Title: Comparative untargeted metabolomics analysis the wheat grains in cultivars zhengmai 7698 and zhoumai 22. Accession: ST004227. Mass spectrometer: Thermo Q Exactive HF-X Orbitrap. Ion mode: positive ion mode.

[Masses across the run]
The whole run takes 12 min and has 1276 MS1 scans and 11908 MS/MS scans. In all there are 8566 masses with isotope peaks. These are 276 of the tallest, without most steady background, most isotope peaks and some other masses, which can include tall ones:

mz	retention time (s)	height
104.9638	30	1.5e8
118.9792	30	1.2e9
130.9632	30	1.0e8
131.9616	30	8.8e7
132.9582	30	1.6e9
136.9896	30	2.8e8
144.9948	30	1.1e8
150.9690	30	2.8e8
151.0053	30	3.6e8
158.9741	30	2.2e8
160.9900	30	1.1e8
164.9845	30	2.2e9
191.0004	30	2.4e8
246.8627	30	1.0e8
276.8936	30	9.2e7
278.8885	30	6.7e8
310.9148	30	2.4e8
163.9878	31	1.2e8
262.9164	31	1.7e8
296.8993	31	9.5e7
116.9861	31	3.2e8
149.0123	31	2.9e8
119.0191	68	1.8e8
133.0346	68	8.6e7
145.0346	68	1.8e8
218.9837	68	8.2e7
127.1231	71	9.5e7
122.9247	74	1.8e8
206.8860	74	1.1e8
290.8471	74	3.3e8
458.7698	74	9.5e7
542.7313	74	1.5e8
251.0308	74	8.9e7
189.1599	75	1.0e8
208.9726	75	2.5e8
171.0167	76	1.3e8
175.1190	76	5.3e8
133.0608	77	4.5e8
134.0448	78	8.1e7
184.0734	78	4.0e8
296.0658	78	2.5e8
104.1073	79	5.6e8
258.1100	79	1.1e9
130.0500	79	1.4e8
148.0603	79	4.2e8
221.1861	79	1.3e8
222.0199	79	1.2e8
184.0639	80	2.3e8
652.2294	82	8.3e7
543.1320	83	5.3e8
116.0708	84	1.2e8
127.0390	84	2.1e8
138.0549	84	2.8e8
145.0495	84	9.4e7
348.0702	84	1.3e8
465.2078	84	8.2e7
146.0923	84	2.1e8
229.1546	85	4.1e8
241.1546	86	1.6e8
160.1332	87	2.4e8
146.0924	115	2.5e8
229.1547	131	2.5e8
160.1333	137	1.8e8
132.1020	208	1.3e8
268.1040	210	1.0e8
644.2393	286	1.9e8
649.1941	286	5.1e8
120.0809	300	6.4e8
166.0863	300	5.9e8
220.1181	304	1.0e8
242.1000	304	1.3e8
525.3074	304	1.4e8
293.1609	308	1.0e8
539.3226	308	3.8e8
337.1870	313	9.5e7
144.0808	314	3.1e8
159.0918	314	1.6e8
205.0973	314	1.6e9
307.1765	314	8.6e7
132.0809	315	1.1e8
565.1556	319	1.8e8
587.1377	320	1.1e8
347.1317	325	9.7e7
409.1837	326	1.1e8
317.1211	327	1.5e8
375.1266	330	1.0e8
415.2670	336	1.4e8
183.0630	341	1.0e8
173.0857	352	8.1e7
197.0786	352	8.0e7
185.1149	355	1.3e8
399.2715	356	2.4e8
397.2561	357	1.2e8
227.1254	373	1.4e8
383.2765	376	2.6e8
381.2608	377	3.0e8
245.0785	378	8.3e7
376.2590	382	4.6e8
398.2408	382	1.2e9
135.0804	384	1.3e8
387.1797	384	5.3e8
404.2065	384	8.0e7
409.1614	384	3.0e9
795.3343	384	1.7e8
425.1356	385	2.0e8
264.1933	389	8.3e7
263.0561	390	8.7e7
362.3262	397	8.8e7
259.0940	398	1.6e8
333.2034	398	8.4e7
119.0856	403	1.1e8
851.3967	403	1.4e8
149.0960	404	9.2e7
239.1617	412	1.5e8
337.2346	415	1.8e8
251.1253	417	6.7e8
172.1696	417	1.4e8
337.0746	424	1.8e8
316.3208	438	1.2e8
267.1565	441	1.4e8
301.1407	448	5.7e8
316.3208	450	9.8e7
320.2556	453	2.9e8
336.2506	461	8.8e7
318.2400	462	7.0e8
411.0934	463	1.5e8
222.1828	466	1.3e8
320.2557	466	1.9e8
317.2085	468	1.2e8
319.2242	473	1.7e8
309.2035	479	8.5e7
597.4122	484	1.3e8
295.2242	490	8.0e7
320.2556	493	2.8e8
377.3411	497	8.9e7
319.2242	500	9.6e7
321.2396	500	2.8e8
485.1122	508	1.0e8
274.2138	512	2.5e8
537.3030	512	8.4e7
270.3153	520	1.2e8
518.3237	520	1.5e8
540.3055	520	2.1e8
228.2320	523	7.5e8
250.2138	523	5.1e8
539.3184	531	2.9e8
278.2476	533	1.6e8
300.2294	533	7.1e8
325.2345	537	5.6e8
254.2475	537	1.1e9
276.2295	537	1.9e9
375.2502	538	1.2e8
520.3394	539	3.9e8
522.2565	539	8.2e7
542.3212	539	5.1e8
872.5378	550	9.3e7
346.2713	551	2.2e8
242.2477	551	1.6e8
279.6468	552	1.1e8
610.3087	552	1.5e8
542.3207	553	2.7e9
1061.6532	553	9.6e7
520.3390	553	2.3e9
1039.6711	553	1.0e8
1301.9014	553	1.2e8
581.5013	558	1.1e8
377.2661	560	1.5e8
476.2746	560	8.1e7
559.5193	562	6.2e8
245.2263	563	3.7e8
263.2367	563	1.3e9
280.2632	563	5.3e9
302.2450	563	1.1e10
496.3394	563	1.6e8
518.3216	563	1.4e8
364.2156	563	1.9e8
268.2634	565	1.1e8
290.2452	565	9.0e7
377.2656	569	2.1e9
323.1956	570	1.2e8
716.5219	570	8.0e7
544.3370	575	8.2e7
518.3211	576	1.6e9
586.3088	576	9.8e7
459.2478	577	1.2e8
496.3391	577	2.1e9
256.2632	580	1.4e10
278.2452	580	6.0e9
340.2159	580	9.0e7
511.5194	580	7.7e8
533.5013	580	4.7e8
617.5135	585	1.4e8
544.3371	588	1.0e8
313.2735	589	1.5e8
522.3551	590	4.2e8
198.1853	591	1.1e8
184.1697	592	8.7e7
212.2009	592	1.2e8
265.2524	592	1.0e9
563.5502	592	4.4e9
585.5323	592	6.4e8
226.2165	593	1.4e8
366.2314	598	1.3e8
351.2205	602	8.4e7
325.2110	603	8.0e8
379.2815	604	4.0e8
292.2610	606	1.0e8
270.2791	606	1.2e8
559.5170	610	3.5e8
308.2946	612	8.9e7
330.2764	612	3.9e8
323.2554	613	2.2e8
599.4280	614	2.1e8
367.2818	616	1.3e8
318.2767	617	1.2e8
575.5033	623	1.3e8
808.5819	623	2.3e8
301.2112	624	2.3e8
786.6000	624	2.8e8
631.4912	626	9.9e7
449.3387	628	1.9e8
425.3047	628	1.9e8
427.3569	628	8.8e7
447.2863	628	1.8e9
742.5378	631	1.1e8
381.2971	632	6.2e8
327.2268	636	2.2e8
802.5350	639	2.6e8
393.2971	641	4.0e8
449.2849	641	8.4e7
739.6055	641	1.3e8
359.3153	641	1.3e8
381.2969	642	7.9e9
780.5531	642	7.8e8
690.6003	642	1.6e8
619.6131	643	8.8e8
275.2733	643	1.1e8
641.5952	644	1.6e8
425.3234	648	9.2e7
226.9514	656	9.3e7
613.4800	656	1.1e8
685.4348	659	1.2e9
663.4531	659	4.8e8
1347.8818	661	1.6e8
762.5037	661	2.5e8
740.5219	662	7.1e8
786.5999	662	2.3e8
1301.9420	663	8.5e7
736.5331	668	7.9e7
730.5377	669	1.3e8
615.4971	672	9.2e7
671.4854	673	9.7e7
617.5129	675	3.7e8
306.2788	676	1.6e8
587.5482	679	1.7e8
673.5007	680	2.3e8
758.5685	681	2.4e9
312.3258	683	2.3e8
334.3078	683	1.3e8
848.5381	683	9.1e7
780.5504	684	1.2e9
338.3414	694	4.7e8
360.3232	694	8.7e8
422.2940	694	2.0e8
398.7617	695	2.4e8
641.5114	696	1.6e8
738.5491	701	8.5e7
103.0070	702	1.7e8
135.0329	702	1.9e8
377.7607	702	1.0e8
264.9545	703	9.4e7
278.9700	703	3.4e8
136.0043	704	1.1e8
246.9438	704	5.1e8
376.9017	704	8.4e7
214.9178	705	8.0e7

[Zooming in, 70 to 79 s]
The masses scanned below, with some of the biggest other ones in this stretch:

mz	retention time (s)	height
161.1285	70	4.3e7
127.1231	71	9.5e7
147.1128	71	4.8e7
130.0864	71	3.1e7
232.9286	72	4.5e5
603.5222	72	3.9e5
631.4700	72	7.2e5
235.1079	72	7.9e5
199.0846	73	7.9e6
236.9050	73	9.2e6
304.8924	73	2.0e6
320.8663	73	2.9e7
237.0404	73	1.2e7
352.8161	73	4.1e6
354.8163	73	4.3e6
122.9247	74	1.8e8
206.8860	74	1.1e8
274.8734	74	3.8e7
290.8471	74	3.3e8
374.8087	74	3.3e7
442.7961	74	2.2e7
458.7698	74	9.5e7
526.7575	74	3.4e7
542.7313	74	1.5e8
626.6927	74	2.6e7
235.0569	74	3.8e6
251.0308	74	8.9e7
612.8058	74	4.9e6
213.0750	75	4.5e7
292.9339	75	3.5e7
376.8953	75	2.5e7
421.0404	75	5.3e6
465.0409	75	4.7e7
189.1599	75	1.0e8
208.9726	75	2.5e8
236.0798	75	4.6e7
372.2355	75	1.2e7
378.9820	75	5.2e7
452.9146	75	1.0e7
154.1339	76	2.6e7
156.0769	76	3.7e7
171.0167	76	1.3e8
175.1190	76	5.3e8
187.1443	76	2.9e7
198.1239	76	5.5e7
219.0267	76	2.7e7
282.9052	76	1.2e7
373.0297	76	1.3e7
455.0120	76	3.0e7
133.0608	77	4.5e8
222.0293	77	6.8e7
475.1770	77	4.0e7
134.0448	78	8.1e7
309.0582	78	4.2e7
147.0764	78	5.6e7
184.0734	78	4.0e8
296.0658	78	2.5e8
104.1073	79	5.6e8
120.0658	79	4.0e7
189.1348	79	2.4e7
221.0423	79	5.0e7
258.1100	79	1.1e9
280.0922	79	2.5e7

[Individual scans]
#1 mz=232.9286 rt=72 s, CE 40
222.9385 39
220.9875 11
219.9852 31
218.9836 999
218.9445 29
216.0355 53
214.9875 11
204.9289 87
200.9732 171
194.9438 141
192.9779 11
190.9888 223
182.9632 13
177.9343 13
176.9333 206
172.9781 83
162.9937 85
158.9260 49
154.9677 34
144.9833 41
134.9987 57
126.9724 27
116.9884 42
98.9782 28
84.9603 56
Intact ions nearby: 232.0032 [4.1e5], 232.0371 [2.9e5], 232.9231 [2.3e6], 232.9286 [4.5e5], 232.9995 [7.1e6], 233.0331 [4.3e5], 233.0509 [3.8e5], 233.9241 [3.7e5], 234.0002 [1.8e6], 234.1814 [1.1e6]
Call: Likely inorganic or metal-containing ion. Confidence 0.80. The spectrum may be mixed.

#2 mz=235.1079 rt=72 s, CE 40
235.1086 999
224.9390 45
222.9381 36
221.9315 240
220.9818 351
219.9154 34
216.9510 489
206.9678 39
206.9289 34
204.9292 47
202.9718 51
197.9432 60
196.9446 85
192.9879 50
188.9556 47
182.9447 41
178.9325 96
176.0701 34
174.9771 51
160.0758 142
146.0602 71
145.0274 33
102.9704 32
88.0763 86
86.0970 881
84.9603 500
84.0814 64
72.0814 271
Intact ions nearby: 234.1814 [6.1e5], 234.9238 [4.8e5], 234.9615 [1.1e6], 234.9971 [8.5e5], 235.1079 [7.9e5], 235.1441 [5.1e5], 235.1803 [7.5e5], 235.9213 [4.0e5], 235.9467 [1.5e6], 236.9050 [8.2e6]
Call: Best ion formula, uncertain: C12H15N2O3+. A better scan would help confirm this. The spectrum may be mixed.

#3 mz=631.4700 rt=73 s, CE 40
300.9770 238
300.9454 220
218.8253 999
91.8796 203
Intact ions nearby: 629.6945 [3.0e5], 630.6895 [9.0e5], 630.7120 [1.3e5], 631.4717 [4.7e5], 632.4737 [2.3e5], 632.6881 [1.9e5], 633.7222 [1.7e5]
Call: Best ion formula, uncertain: C40H64NaO4+. Much of the strong signal is not assigned to this ion.

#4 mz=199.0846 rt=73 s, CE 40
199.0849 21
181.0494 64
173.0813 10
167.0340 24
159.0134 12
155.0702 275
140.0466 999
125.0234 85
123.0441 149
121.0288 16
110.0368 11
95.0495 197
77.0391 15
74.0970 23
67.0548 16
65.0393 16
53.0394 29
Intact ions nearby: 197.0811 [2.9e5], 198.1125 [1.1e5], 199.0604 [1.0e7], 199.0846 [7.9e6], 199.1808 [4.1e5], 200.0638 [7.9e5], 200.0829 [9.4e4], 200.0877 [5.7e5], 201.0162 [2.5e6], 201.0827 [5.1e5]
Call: Composition C7H16KN2O2+; not identified further. This ion alone may not settle the call. The spectrum may be mixed.

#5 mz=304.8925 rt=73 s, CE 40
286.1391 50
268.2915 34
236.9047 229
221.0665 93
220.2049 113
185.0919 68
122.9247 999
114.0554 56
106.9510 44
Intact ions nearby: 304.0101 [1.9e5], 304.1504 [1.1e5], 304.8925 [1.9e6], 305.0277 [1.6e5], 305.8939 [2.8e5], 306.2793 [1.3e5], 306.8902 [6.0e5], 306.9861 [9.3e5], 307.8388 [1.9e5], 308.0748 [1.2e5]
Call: Likely inorganic or metal-containing ion. Confidence 0.80.

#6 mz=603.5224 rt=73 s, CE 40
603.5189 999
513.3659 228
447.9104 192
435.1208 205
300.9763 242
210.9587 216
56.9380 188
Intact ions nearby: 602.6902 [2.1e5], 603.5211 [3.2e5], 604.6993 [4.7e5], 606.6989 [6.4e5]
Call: Likely inorganic or metal-containing ion. Confidence 0.65.

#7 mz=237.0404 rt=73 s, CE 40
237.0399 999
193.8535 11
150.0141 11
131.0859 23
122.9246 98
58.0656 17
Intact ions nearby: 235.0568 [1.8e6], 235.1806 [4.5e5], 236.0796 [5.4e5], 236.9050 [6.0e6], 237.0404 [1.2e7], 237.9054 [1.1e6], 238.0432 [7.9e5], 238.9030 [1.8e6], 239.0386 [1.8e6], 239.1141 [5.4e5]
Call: Low-mass fragments fit 58.0656 C3H8N+.

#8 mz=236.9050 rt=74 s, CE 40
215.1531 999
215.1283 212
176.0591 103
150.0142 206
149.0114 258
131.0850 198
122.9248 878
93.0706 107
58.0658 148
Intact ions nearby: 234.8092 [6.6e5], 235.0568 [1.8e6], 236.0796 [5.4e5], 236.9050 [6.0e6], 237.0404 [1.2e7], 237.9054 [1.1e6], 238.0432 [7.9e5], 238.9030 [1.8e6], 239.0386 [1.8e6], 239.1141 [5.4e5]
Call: Unknown. The spectrum may be mixed.

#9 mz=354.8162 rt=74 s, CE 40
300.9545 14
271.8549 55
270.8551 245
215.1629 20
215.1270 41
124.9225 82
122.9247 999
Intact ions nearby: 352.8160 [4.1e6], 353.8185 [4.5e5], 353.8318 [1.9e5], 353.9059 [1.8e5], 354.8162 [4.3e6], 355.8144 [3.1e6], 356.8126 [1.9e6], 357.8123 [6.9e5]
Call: Likely inorganic or metal-containing ion. Confidence 0.80.

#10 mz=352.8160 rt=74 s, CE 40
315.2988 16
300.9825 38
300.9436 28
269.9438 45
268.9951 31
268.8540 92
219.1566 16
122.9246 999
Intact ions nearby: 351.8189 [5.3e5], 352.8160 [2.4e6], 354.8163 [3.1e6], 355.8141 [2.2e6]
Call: Likely inorganic or metal-containing ion. Confidence 0.80.

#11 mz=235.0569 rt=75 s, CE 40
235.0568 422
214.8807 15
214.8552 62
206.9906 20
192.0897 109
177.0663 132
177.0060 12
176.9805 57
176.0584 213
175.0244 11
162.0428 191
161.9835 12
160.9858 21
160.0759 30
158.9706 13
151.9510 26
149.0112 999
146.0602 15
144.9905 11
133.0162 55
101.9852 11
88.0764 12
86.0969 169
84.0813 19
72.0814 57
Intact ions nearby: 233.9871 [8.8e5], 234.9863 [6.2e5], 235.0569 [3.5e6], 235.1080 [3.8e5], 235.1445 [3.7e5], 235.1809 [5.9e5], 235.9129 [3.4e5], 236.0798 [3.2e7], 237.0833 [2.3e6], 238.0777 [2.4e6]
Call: No annotation.

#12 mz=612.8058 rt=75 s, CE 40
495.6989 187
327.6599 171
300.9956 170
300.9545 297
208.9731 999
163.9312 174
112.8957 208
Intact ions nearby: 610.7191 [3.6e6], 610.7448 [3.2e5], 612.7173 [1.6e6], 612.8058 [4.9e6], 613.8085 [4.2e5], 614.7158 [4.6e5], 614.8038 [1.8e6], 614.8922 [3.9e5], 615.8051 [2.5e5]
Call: Likely inorganic or metal-containing ion. Confidence 0.65.

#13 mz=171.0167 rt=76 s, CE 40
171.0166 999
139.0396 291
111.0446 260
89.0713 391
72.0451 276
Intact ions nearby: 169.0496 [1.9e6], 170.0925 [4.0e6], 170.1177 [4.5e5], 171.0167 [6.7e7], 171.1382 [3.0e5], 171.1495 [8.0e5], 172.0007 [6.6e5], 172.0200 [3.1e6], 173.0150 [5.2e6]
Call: Composition C4H8KN2O3+; not identified further. This ion alone may not settle the call.

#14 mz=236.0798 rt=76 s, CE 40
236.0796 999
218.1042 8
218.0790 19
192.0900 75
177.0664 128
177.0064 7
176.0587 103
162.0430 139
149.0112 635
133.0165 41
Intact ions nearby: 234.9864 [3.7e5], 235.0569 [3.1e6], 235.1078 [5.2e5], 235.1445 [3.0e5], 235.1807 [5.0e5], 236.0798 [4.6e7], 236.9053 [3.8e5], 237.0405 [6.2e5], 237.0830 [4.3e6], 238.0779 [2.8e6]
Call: Tentatively Hercynine, C[N+](C)(C)C(Cc1cnc[nH]1)C(=O)[O-] (C9H15N3O2, [M+K]+). Confidence 0.65. Class: Carboxylic acids and derivatives. This ion alone may not settle the call.
Peaks: 133.0165: C5H6KN2+; 149.0112: C5H6KN2O+; 162.0430: C6H9KN3+; 176.0587: C7H11KN3+; 192.0900: C8H15KN3+; 236.0796: C9H15KN3O2+ (precursor)

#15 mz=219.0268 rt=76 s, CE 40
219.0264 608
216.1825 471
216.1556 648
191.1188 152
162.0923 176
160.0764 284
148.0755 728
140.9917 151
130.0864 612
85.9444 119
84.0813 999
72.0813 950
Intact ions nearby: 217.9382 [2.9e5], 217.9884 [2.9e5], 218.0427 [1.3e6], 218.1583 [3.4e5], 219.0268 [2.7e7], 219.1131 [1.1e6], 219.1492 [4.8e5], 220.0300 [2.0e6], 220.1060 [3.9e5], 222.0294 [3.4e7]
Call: No annotation.

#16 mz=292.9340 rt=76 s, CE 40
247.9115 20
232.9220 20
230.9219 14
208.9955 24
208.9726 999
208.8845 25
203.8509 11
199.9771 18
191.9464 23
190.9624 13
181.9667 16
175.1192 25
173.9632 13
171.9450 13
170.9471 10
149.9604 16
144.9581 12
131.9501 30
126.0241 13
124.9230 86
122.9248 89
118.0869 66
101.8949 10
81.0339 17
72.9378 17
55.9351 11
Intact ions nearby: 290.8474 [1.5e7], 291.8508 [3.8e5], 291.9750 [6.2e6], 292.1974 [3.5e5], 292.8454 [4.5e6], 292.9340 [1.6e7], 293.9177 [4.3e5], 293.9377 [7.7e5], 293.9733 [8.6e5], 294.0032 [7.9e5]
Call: Likely inorganic or metal-containing ion. Confidence 0.80.

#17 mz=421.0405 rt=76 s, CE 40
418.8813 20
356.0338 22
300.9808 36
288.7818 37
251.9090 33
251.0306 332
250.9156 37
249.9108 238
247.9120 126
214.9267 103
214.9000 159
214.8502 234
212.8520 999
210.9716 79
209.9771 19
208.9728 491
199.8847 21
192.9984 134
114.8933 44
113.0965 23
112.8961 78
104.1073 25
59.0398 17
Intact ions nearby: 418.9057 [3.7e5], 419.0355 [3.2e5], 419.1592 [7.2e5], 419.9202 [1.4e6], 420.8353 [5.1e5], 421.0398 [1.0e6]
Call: Likely inorganic or metal-containing ion. Confidence 0.80.

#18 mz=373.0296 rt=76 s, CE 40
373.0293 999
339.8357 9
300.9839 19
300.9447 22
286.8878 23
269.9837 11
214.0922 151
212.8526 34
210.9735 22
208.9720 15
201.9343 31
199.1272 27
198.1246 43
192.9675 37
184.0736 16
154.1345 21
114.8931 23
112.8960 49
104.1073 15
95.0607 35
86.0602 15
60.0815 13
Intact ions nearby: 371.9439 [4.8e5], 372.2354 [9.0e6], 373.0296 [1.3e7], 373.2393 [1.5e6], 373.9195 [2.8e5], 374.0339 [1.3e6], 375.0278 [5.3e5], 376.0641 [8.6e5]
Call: Composition C9H19KO11P+; not identified further. This ion alone may not settle the call.

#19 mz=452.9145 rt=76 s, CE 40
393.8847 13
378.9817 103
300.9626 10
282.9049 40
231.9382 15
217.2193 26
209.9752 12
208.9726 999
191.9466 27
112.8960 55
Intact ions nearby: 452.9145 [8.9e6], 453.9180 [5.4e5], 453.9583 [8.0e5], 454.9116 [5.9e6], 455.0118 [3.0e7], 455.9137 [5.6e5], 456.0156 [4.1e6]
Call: Likely inorganic or metal-containing ion. Confidence 0.80.

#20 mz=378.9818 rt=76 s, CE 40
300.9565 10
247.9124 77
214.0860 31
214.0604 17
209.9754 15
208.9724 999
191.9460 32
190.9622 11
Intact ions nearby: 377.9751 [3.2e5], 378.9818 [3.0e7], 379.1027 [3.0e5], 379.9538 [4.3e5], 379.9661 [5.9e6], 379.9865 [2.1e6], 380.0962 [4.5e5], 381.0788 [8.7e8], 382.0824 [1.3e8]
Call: Likely inorganic or metal-containing ion. Confidence 0.80.

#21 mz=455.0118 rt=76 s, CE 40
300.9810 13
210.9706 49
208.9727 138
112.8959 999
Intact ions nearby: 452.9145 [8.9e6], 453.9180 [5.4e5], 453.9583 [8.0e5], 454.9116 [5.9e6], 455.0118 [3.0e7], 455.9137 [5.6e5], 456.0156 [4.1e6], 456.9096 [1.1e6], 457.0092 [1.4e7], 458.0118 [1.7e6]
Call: Likely inorganic or metal-containing ion. Confidence 0.80.

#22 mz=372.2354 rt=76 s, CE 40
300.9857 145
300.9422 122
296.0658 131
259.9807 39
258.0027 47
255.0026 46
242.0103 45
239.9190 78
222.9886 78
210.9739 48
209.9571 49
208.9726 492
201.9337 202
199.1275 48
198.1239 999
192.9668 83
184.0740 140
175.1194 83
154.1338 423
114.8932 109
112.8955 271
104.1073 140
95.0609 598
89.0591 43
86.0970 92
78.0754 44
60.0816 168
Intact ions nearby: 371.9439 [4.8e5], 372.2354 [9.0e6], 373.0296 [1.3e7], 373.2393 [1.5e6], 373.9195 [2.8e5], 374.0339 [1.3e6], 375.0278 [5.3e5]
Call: Low-mass fragments fit 154.1338 C8H16N3+, 104.1073 C5H14NO+, 95.0609 C5H7N2+, 86.0970 C5H12N+, 60.0816 C3H10N+.

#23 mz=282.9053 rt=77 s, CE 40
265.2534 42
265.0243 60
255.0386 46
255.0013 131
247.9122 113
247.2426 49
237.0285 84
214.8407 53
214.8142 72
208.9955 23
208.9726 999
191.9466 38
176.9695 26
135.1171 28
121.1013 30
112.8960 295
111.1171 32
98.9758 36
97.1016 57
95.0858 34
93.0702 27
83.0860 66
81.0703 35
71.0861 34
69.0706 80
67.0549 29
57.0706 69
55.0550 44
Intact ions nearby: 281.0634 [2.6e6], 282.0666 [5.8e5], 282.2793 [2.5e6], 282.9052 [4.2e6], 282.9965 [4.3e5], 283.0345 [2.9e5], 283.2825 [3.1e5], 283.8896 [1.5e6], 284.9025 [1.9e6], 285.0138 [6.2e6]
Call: Low-mass fragments fit 69.0706 C5H9+, 57.0706 C4H9+.

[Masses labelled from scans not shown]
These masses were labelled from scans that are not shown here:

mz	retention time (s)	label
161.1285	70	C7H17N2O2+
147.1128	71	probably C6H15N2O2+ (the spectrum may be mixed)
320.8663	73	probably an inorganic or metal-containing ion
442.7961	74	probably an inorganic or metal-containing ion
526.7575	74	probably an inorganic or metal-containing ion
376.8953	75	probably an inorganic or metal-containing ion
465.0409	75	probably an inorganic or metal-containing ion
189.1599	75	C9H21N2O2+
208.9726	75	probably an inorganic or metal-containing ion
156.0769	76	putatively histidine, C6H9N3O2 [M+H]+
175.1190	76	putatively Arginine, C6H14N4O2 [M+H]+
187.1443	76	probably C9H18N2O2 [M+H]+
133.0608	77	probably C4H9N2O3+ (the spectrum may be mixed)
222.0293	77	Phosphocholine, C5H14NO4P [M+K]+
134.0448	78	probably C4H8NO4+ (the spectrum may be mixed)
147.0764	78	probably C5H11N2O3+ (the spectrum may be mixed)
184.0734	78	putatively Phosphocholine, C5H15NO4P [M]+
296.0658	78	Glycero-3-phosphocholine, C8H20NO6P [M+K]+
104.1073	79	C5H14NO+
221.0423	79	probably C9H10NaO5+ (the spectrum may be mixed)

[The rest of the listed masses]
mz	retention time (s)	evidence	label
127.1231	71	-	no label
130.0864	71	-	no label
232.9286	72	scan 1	probably an inorganic or metal-containing ion
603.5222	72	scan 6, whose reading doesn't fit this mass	no label
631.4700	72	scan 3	tentatively C40H64NaO4+ (the spectrum may be mixed)
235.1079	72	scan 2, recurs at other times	tentatively C12H15N2O3+ (the spectrum may be mixed) (perhaps background, or a peak's tail)
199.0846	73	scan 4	probably C7H16KN2O2+ (the spectrum may be mixed)
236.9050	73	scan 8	no label
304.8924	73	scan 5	probably an inorganic or metal-containing ion
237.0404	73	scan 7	no label
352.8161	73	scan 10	probably an inorganic or metal-containing ion
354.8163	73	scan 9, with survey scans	probably an isotope peak of 352.8161
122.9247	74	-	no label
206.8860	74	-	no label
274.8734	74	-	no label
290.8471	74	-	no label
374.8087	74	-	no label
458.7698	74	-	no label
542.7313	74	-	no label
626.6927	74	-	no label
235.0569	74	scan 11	no label
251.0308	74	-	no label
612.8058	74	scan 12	probably an inorganic or metal-containing ion
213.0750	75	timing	probably [M+K]+ of the molecule that gives 175.1190 (putatively Arginine)
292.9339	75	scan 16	probably an inorganic or metal-containing ion
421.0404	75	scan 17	probably an inorganic or metal-containing ion
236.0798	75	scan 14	tentatively Hercynine, C9H15N3O2 [M+K]+
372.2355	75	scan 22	no label
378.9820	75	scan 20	probably an inorganic or metal-containing ion
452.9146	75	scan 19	probably an inorganic or metal-containing ion
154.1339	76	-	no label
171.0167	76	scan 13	probably C4H8KN2O3+
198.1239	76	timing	probably [M+H]+ of the molecule that gives 236.0798 (tentatively Hercynine)
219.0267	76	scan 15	no label
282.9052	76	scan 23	no label
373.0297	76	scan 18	probably C9H19KO11P+
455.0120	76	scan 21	probably an inorganic or metal-containing ion
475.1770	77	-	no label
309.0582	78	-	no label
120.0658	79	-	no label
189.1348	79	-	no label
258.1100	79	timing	probably [M+H]+ of the molecule that gives 296.0658 (Glycero-3-phosphocholine)
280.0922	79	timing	probably [M+Na]+ of the molecule that gives 296.0658 (Glycero-3-phosphocholine)

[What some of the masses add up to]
- At 75 s, 2 masses probably come from one molecule, tentatively Hercynine (C9H15N3O2): 236.0798 [M+K]+ and 198.1239 [M+H]+.
- At 76 s, 2 masses probably come from one molecule, putatively Arginine (C6H14N4O2): 175.1190 [M+H]+ and 213.0750 [M+K]+.
- At 78 s, 3 masses probably come from one molecule, Glycero-3-phosphocholine (C8H20NO6P): 296.0658 [M+K]+, 258.1100 [M+H]+ and 280.0922 [M+Na]+.